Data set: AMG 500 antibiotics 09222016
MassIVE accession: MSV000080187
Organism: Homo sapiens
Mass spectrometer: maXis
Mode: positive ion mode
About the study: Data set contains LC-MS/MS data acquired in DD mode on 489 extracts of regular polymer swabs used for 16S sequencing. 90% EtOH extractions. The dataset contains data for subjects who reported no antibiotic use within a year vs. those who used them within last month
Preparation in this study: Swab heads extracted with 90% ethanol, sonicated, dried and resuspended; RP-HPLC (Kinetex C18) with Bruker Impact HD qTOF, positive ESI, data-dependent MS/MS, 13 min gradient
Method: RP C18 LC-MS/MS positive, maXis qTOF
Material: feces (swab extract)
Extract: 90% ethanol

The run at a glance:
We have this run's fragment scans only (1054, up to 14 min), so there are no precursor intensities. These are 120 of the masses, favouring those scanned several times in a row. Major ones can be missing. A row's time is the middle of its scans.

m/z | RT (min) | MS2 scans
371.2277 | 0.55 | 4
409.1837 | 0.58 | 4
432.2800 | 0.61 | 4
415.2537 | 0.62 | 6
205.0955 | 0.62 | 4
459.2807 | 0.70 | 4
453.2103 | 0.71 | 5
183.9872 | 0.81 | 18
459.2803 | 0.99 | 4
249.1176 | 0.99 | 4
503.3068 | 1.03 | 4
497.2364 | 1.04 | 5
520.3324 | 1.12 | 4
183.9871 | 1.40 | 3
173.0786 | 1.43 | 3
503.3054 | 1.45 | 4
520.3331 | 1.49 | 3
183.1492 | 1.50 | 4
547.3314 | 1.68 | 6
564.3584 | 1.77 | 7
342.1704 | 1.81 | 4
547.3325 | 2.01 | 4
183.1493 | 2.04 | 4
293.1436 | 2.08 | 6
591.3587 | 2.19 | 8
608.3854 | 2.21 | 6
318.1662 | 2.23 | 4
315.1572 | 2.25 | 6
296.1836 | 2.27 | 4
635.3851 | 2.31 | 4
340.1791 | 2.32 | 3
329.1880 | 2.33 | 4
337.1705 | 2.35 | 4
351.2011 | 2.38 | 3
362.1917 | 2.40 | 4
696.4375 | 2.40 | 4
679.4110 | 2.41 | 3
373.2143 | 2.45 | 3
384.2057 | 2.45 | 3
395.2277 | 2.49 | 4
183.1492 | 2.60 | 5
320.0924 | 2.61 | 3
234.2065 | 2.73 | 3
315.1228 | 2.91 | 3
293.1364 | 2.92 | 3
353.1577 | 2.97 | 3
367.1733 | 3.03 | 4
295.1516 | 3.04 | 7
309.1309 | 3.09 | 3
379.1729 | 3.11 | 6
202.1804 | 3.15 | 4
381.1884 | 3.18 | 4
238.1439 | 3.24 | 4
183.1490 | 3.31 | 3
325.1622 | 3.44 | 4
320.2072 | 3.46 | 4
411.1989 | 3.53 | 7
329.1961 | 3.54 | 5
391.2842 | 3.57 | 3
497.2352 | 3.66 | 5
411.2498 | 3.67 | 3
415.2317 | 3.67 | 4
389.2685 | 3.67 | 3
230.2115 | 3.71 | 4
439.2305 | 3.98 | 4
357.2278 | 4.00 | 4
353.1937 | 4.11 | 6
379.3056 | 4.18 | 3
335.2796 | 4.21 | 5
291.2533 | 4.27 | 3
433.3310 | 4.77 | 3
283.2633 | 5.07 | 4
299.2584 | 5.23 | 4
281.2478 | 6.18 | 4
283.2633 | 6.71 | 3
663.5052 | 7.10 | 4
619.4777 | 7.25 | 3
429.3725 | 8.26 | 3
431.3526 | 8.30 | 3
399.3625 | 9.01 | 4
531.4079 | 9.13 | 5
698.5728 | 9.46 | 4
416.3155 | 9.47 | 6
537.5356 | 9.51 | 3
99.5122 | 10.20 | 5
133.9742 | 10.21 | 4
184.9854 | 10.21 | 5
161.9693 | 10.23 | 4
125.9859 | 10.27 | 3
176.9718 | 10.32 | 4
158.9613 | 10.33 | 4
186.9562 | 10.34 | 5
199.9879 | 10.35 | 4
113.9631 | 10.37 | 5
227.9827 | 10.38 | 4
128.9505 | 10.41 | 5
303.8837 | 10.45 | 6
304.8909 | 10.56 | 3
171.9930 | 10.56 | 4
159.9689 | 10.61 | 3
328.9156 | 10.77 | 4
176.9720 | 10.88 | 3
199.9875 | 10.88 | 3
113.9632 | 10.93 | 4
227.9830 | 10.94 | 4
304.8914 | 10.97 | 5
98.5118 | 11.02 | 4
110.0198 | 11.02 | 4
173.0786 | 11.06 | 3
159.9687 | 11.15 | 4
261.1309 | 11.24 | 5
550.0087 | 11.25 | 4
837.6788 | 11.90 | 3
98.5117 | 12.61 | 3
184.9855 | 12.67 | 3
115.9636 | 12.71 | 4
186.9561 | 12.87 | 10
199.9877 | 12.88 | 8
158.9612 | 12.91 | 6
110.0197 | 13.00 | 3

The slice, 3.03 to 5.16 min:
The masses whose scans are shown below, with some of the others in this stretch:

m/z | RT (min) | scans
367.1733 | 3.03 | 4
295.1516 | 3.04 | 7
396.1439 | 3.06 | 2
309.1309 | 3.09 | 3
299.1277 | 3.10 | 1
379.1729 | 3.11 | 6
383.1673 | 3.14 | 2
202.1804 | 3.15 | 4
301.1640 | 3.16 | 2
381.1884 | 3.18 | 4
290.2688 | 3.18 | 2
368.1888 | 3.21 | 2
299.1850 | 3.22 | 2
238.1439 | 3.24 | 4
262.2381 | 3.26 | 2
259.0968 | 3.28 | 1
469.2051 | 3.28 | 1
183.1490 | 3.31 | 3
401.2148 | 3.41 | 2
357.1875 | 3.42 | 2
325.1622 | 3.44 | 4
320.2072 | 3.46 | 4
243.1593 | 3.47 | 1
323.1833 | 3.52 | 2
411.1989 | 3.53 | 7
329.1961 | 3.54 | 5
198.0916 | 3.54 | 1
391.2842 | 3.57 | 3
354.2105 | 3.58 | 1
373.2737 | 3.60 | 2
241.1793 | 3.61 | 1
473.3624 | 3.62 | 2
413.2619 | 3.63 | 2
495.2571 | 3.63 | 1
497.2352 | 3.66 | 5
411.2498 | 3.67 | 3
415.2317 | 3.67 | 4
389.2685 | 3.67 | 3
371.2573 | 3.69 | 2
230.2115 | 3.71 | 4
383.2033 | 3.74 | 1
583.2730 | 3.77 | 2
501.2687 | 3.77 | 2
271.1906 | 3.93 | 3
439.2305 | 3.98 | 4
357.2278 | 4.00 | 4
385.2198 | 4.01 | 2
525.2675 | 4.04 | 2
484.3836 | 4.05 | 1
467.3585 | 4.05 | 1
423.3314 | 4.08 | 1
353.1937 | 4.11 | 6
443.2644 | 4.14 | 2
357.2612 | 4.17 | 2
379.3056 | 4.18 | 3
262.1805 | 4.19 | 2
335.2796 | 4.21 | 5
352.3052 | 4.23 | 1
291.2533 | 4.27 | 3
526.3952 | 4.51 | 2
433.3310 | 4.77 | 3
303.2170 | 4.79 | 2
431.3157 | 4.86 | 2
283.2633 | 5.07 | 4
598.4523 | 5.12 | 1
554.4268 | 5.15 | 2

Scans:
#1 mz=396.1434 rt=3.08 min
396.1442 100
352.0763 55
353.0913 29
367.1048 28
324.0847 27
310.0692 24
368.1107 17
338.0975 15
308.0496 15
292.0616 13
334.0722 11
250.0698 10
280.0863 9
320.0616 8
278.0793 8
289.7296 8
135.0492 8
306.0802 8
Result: Ion formula probably C22H22NO6+.

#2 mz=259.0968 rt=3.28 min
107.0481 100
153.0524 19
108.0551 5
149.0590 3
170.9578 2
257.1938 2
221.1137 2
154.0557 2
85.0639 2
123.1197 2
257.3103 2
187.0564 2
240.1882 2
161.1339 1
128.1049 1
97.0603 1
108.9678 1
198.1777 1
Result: [M+H]+ of C15H14O4, probably O-Desmethylangolensin, CC(C(=O)c1ccc(O)cc1O)c1ccc(O)cc1. Likely class: Stilbenes. This scan alone may not settle the call.
Ranked candidates for C15H14O4 [M+H]+: 0.86 O-Desmethylangolensin, CC(C(=O)c1ccc(O)cc1O)c1ccc(O)cc1 | 0.14 not listed
Annotated peaks: 107.0481 = C7H7O+

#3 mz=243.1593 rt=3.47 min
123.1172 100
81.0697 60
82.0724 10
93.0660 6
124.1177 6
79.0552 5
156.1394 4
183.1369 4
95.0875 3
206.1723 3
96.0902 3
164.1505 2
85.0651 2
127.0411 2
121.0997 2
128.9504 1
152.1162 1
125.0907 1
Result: Likely formula C13H22O4 ([M+H]+, ion C13H23O4+).
Annotated peaks: 79.0552 = C6H7+ | 81.0697 = C6H9+ | 123.1172 = C9H15+

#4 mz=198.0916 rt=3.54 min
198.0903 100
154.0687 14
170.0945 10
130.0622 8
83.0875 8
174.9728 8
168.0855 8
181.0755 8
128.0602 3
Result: Ion formula probably C13H12NO+.

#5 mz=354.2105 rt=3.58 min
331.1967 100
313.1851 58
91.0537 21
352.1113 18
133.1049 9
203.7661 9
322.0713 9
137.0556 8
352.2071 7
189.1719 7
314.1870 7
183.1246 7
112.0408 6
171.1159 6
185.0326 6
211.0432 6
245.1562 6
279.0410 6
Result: Ion formula probably C15H32NO8+. This spectrum alone may not be enough to confirm it. Much of the strong signal is not assigned to this ion.

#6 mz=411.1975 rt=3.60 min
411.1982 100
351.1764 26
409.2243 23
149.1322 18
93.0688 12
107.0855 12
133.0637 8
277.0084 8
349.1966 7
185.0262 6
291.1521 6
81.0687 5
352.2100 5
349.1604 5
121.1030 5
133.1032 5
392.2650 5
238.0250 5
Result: The ion is C19H32NaO8+. This scan alone may not settle the call.

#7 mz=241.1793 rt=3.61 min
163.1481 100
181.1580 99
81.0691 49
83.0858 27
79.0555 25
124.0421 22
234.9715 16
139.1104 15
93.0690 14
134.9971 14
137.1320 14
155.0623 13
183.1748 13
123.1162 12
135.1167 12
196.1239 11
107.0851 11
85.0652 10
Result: Likely formula C14H24O3 ([M+H]+, ion C14H25O3+).
Annotated peaks: 81.0691 = C6H9+ | 83.0858 = C6H11+ | 85.0652 = C5H9O+ | 93.0690 = C7H9+ | 107.0851 = C8H11+ | 123.1162 = C9H15+ | 135.1167 = C10H15+ | 137.1320 = C10H17+ | 163.1481 = C12H19+ | 181.1580 = C12H21O+ | 183.1748 = C12H23O+

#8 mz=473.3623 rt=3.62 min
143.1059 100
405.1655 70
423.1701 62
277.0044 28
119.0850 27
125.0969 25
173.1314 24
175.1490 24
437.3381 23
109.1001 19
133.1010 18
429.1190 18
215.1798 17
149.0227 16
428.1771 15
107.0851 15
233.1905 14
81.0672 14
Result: The ion is C30H49O4+.
Annotated peaks: 107.0851 = C8H11+ | 109.1001 = C8H13+ | 119.0850 = C9H11+ | 125.0969 = C8H13O+ | 133.1010 = C10H13+ | 143.1059 = C8H15O2+ | 149.0227 = C8H5O3+ | 173.1314 = C13H17+ | 175.1490 = C13H19+ | 215.1798 = C16H23+ | 233.1905 = C16H25O+ | 437.3381 = C30H45O2+

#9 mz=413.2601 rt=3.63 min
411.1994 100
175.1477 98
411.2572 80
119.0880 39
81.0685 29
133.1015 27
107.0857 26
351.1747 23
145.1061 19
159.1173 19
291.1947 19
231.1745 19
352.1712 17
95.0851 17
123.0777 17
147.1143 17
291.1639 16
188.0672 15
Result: Small ions: 159.1173 C12H15+, 133.1015 C10H13+, 107.0857 C8H11+, 95.0851 C7H11+. Formula: undetermined. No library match.

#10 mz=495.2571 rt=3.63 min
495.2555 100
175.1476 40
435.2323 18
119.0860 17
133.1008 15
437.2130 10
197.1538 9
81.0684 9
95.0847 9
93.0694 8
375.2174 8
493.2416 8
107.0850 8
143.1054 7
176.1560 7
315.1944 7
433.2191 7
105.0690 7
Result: Ion formula probably C24H40NaO9+. This scan alone may not settle the call.
Annotated peaks: 93.0694 = C7H9+ | 95.0847 = C7H11+ | 105.0690 = C8H9+ | 107.0850 = C8H11+ | 119.0860 = C9H11+ | 133.1008 = C10H13+ | 175.1476 = C13H19+ | 176.1560 = C13H20+• | 197.1538 = C12H21O2+ | 315.1944 = C18H28NaO3+ | 375.2174 = C22H31O5+ | 435.2323 = C22H36NaO7+ | 437.2130 = C21H34NaO8+ | 495.2555 = C24H40NaO9+ (precursor)

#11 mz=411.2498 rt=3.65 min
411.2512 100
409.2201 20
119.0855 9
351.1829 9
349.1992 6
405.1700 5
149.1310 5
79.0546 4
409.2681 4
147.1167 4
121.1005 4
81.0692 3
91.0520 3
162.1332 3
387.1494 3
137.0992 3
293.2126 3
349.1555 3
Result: Ion formula probably C24H36NaO4+. This scan alone may not settle the call.

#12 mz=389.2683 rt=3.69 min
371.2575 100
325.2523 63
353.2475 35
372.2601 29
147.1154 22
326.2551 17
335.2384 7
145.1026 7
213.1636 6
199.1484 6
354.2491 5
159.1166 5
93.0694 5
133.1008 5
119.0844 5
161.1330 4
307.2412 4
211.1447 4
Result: Tentatively 3,12-Diketocholanic acid, CC(CCC(=O)O)C1CCC2C3CCC4CC(=O)CCC4(C)C3CC(=O)C12C or a related isomer (C24H36O4, [M+H]+). Likely class: Steroids and steroid derivatives.
Ranked candidates for C24H36O4 [M+H]+: 0.32 3,12-Diketocholanic acid, CC(CCC(=O)O)C1CCC2C3CCC4CC(=O)CCC4(C)C3CC(=O)C12C | 0.05 7,12-Dioxo-5beta-cholan-24-oic acid, CC(CCC(=O)O)C1CCC2C3C(=O)CC4CCCCC4(C)C3CC(=O)C12C | 0.63 not listed
Annotated peaks: 93.0694 = C7H9+ | 119.0844 = C9H11+ | 133.1008 = C10H13+ | 159.1166 = C12H15+ | 161.1330 = C12H17+ | 199.1484 = C15H19+ | 213.1636 = C16H21+ | 307.2412 = C23H31+ | 325.2523 = C23H33O+ | 335.2384 = C24H31O+ | 353.2475 = C24H33O2+ | 371.2575 = C24H35O3+

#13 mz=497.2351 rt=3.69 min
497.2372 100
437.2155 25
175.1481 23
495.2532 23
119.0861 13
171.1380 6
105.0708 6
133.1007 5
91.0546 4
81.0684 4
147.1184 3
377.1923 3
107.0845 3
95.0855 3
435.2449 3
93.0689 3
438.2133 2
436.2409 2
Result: Ion formula probably C23H38NaO10+.
Annotated peaks: 91.0546 = C7H7+ | 93.0689 = C7H9+ | 95.0855 = C7H11+ | 105.0708 = C8H9+ | 107.0845 = C8H11+ | 119.0861 = C9H11+ | 133.1007 = C10H13+ | 171.1380 = C10H19O2+ | 175.1481 = C13H19+ | 377.1923 = C19H30NaO6+ | 497.2372 = C23H38NaO10+ (precursor)

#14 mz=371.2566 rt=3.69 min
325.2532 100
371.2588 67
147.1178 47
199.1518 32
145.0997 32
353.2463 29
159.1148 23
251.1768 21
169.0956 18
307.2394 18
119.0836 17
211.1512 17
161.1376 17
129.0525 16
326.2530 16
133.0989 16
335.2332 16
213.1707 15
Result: Appears at about the same time as scan 12, and the two masses fit one molecule, C24H36O4, as [M+H]+ there and [M+H-H2O]+ here. So this ion is probably C24H35O3+.

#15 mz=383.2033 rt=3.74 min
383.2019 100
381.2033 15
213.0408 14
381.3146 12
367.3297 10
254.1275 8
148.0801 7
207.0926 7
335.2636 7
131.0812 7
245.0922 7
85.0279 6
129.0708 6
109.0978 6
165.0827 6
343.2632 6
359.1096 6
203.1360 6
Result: Small ions: 131.0812 C5H11N2O2+, 85.0279 C4H5O2+. Formula: undetermined. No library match.

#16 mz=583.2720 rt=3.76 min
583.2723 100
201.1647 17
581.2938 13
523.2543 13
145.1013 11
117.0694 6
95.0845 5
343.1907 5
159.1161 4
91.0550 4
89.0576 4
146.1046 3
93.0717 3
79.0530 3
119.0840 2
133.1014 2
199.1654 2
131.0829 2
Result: Ion formula probably C27H44NaO12+. This scan alone may not settle the call.
Annotated peaks: 91.0550 = C7H7+ | 95.0845 = C7H11+ | 117.0694 = C9H9+ | 133.1014 = C10H13+ | 145.1013 = C11H13+ | 159.1161 = C12H15+ | 201.1647 = C15H21+ | 523.2543 = C27H39O10+ | 583.2723 = C27H44NaO12+ (precursor)

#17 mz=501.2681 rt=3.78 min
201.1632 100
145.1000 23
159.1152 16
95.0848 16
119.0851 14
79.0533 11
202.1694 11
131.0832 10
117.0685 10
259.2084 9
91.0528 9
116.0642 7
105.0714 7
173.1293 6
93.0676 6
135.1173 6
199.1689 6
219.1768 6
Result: Ion formula probably C25H41O10+. This scan alone may not settle the call.
Annotated peaks: 79.0533 = C6H7+ | 95.0848 = C7H11+ | 119.0851 = C9H11+ | 135.1173 = C10H15+ | 145.1000 = C11H13+ | 199.1689 = C12H23O2+ | 201.1632 = C15H21+

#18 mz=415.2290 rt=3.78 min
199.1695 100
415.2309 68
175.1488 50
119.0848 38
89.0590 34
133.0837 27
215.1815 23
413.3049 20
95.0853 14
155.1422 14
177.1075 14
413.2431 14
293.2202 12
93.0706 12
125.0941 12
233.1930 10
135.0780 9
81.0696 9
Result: Small ions: 119.0848 C9H11+, 95.0853 C7H11+, 93.0706 C7H9+, 89.0590 C4H9O2+, 81.0696 C6H9+. Formula: undetermined. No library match.

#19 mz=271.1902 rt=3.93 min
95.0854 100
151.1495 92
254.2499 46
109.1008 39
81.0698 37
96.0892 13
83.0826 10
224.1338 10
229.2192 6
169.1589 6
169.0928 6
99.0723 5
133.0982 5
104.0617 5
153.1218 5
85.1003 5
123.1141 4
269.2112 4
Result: Likely formula C15H26O4 ([M+H]+, ion C15H27O4+). This scan alone may not settle the call.
Annotated peaks: 81.0698 = C6H9+ | 85.1003 = C6H13+ | 95.0854 = C7H11+ | 109.1008 = C8H13+ | 169.1589 = C11H21O+

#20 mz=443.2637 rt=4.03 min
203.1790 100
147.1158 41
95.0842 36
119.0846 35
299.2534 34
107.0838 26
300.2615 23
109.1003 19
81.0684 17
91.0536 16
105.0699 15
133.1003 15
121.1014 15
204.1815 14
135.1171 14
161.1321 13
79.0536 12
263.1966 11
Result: Ion formula probably C23H39O8+. This scan alone may not settle the call.
Annotated peaks: 79.0536 = C6H7+ | 91.0536 = C7H7+ | 105.0699 = C8H9+ | 109.1003 = C8H13+ | 119.0846 = C9H11+ | 121.1014 = C9H13+ | 133.1003 = C10H13+ | 135.1171 = C10H15+ | 147.1158 = C11H15+ | 161.1321 = C12H17+ | 203.1790 = C15H23+

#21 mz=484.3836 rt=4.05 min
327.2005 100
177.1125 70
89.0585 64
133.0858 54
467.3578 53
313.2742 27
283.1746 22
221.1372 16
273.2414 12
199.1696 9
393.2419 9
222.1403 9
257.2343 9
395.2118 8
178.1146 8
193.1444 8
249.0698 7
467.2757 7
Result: Ion formula probably C24H54NO8+.
Ranked candidates for C24H50O8 [M+NH4]+: 0.31 CCCCCCCCCCOCCOCCOCCOCCOCCOCCOCCO | 0.69 not listed
Annotated peaks: 89.0585 = C4H9O2+ | 133.0858 = C6H13O3+ | 177.1125 = C8H17O4+ | 193.1444 = C9H21O4+ | 199.1696 = C12H23O2+ | 221.1372 = C10H21O5+ | 283.1746 = C12H27O7+ | 327.2005 = C14H31O8+ | 467.3578 = C24H51O8+

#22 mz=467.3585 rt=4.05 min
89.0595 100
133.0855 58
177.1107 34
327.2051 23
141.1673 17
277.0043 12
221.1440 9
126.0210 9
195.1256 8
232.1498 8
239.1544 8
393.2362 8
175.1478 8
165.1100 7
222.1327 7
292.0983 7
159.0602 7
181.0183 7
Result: Likely formula C24H50O8 ([M+H]+, ion C24H51O8+).
Ranked candidates for C24H50O8 [M+H]+: 0.21 CCCCCCCCCCOCCOCCOCCOCCOCCOCCOCCO | 0.09 OCCOCCOCCOCCCCCCCCCCCCOCCOCCOCCO | 0.05 CCCCCCCCCCC(O)COCCOCCOCCOCCOCCOCCO | 0.65 not listed
Annotated peaks: 89.0595 = C4H9O2+ | 133.0855 = C6H13O3+ | 175.1478 = C13H19+

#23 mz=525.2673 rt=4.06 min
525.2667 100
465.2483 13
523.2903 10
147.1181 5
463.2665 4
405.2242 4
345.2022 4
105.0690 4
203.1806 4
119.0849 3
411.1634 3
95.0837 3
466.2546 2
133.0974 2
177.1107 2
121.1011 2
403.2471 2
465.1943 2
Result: Neutral losses: C6H12O6 to 345.2022. Small ions: 121.1011 C9H13+, 119.0849 C9H11+, 105.0690 C8H9+. Formula: undetermined. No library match.

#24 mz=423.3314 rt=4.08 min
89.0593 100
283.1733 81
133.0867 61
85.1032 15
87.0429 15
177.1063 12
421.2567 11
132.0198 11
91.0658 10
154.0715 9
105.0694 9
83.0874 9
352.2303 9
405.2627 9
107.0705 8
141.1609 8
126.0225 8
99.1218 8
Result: Likely formula C22H46O7 ([M+H]+, ion C22H47O7+).
Ranked candidates for C22H46O7 [M+H]+: 0.25 CCCCCCCCCCOCCOCCOCCOCCOCCOCCO | 0.11 CCCCCCC(CCC)OCCOCCOCCOCCOCCOCCO | 0.07 CCCCCCCCCCC(O)COCCOCCOCCOCCOCCO | 0.04 CCCCCC(CCCC)OCCOCCOCCOCCOCCOCCO | 0.04 CCCCCOCCOCCOCCOCCOCCOCCOCC(C)CC | 0.49 not listed
Annotated peaks: 87.0429 = C4H7O2+ | 89.0593 = C4H9O2+ | 105.0694 = C8H9+ | 107.0705 = C4H11O3+ | 133.0867 = C6H13O3+ | 283.1733 = C12H27O7+

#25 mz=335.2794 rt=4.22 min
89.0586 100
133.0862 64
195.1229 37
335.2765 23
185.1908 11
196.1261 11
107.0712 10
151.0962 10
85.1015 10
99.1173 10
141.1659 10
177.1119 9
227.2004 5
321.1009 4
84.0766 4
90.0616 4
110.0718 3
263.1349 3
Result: The ion is C18H39O5+.
Annotated peaks: 85.1015 = C6H13+ | 99.1173 = C7H15+ | 107.0712 = C4H11O3+ | 151.0962 = C6H15O4+ | 185.1908 = C12H25O+ | 195.1229 = C8H19O5+ | 335.2765 = C18H39O5+ (precursor)

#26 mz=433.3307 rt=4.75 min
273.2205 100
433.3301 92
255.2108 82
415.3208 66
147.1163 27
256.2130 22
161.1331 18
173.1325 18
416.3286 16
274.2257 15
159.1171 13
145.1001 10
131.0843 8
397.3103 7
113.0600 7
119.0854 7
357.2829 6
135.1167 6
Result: The ion is C27H45O4+.
Annotated peaks: 113.0600 = C6H9O2+ | 119.0854 = C9H11+ | 131.0843 = C10H11+ | 135.1167 = C10H15+ | 145.1001 = C11H13+ | 147.1163 = C11H15+ | 159.1171 = C12H15+ | 161.1331 = C12H17+ | 173.1325 = C13H17+ | 255.2108 = C19H27+ | 273.2205 = C19H29O+ | 397.3103 = C27H41O2+ | 415.3208 = C27H43O3+ | 416.3286 = C27H44O3+• | 433.3301 = C27H45O4+ (precursor)

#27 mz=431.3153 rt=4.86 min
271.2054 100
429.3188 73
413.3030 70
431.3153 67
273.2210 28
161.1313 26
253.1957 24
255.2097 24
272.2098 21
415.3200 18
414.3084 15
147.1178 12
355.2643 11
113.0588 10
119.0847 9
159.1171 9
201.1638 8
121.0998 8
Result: Likely formula C27H42O4 ([M+H]+, ion C27H43O4+). Likely class: Steroids and steroid derivatives.
Ranked candidates for C27H42O4 [M+H]+: 0.07 CC1C2C(CC3C4CCC5CC(O)CCC5(C)C4C=CC32C)OC12CCC(C)(O)CO2 | 0.06 1beta-Hydroxycrabbogenin, C=C1CCC2(OC1)OC1CC3C4CCC5CC(O)CC(O)C5(C)C4CCC3(C)C1C2C | 0.87 not listed
Annotated peaks: 113.0588 = C6H9O2+ | 119.0847 = C9H11+ | 159.1171 = C12H15+ | 161.1313 = C12H17+ | 201.1638 = C15H21+ | 253.1957 = C19H25+ | 255.2097 = C19H27+ | 271.2054 = C19H27O+ | 273.2210 = C19H29O+ | 355.2643 = C24H35O2+ | 413.3030 = C27H41O3+ | 431.3153 = C27H43O4+ (precursor)

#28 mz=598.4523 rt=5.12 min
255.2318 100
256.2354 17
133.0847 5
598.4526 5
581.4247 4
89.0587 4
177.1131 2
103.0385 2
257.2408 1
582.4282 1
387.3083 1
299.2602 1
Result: Likely formula C30H60O10 ([M+NH4]+, ion C30H64NO10+). Likely class: Fatty Acyls.
Ranked candidates for C30H60O10 [M+NH4]+: 0.57 CCCCCCCCCCCCCC(=O)OCCOCCOCCOCCOCCOCCOCCOCCO | 0.43 not listed
Annotated peaks: 89.0587 = C4H9O2+ | 255.2318 = C16H31O2+ | 581.4247 = C30H61O10+ | 598.4526 = C30H64NO10+ (precursor)

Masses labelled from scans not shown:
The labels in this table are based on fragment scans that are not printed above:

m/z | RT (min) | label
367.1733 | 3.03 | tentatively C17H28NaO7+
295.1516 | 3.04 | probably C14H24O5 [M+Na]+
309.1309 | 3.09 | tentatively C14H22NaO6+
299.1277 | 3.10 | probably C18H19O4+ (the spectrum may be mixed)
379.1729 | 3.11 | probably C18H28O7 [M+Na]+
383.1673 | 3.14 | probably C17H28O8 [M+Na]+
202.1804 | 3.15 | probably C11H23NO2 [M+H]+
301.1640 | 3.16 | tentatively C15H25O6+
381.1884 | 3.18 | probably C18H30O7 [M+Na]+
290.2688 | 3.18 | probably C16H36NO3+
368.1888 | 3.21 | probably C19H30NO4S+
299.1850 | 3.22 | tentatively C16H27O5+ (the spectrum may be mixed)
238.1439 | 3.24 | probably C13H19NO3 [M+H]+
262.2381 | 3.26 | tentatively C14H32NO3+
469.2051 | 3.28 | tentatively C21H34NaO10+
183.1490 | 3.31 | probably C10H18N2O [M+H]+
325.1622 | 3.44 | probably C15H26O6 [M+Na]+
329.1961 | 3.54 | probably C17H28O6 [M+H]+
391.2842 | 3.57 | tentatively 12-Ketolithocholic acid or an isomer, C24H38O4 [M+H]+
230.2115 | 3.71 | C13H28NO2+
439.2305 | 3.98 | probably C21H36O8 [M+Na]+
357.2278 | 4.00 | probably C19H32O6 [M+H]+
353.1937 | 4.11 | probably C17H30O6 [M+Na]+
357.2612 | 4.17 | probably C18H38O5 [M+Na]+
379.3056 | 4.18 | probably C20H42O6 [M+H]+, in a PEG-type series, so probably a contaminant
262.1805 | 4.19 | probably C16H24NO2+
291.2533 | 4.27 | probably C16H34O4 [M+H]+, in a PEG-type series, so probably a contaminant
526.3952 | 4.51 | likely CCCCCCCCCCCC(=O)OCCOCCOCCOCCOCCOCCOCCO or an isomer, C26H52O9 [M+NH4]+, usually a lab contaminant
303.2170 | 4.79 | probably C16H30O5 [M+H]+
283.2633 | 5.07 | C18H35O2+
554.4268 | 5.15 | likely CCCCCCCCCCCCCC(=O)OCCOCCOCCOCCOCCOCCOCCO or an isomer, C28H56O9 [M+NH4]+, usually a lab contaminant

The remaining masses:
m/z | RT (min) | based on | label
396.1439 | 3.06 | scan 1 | tentatively C22H22NO6+
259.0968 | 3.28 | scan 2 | likely O-Desmethylangolensin, C15H14O4 [M+H]+
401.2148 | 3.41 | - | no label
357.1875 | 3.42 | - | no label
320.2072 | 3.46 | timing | probably [M+NH4]+ of the molecule that gives 325.1622 (C15H26O6)
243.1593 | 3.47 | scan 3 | probably C13H22O4 [M+H]+
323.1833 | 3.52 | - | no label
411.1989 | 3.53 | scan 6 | probably C19H32NaO8+
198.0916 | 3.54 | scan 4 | tentatively C13H12NO+
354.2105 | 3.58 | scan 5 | tentatively C15H32NO8+ (the spectrum may be mixed)
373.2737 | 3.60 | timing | probably [M+H-H2O]+ of the molecule that gives 391.2842 (tentatively 12-Ketolithocholic acid or an isomer)
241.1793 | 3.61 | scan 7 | probably C14H24O3 [M+H]+
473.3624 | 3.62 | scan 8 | C30H49O4+
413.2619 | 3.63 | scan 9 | no label
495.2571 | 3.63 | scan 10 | tentatively C24H40NaO9+
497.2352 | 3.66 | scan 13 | tentatively C23H38NaO10+
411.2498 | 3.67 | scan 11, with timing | probably [M+Na]+ of the molecule that gives 389.2685 (tentatively 3,12-Diketocholanic acid or an isomer)
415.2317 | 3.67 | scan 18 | no label
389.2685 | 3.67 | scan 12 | tentatively 3,12-Diketocholanic acid or an isomer, C24H36O4 [M+H]+
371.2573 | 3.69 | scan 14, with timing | probably [M+H-H2O]+ of the molecule that gives 389.2685 (tentatively 3,12-Diketocholanic acid or an isomer)
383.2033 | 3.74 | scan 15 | no label
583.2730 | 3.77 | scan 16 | tentatively C27H44NaO12+
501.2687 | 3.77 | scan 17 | tentatively C25H41O10+
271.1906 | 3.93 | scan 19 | probably C15H26O4 [M+H]+
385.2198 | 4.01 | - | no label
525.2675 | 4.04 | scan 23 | no label
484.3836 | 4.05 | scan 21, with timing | probably [M+NH4]+ of the molecule that gives 467.3585 (C24H50O8), in a PEG-type series, so probably a contaminant
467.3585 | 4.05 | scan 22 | probably C24H50O8 [M+H]+, in a PEG-type series, so probably a contaminant
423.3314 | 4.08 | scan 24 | probably C22H46O7 [M+H]+, in a PEG-type series, so probably a contaminant
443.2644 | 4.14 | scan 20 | tentatively C23H39O8+
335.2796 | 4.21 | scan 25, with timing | probably [M+H]+ of the molecule that gives 357.2612 (C18H38O5)
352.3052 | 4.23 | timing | probably [M+NH4]+ of the molecule that gives 357.2612 (C18H38O5)
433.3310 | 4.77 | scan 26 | C27H45O4+
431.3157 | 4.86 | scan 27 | probably C27H42O4 [M+H]+
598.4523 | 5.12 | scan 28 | probably C30H60O10 [M+NH4]+

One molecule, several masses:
- At 3.44 min, 2 masses probably come from one molecule, C15H26O6: 325.1622 [M+Na]+ and 320.2072 [M+NH4]+.
- At 3.57 min, 2 masses probably come from one molecule, tentatively 12-Ketolithocholic acid or an isomer (C24H38O4): 391.2842 [M+H]+ and 373.2737 [M+H-H2O]+.
- At 3.67 min, 3 masses probably come from one molecule, tentatively 3,12-Diketocholanic acid or an isomer (C24H36O4): 389.2685 [M+H]+, 411.2498 [M+Na]+ and 371.2573 [M+H-H2O]+.
- At 4.05 min, 2 masses probably come from one molecule, C24H50O8, in a PEG-type series, so probably a contaminant: 467.3585 [M+H]+ and 484.3836 [M+NH4]+.
- At 4.17 min, 3 masses probably come from one molecule, C18H38O5: 357.2612 [M+Na]+, 335.2796 [M+H]+ and 352.3052 [M+NH4]+.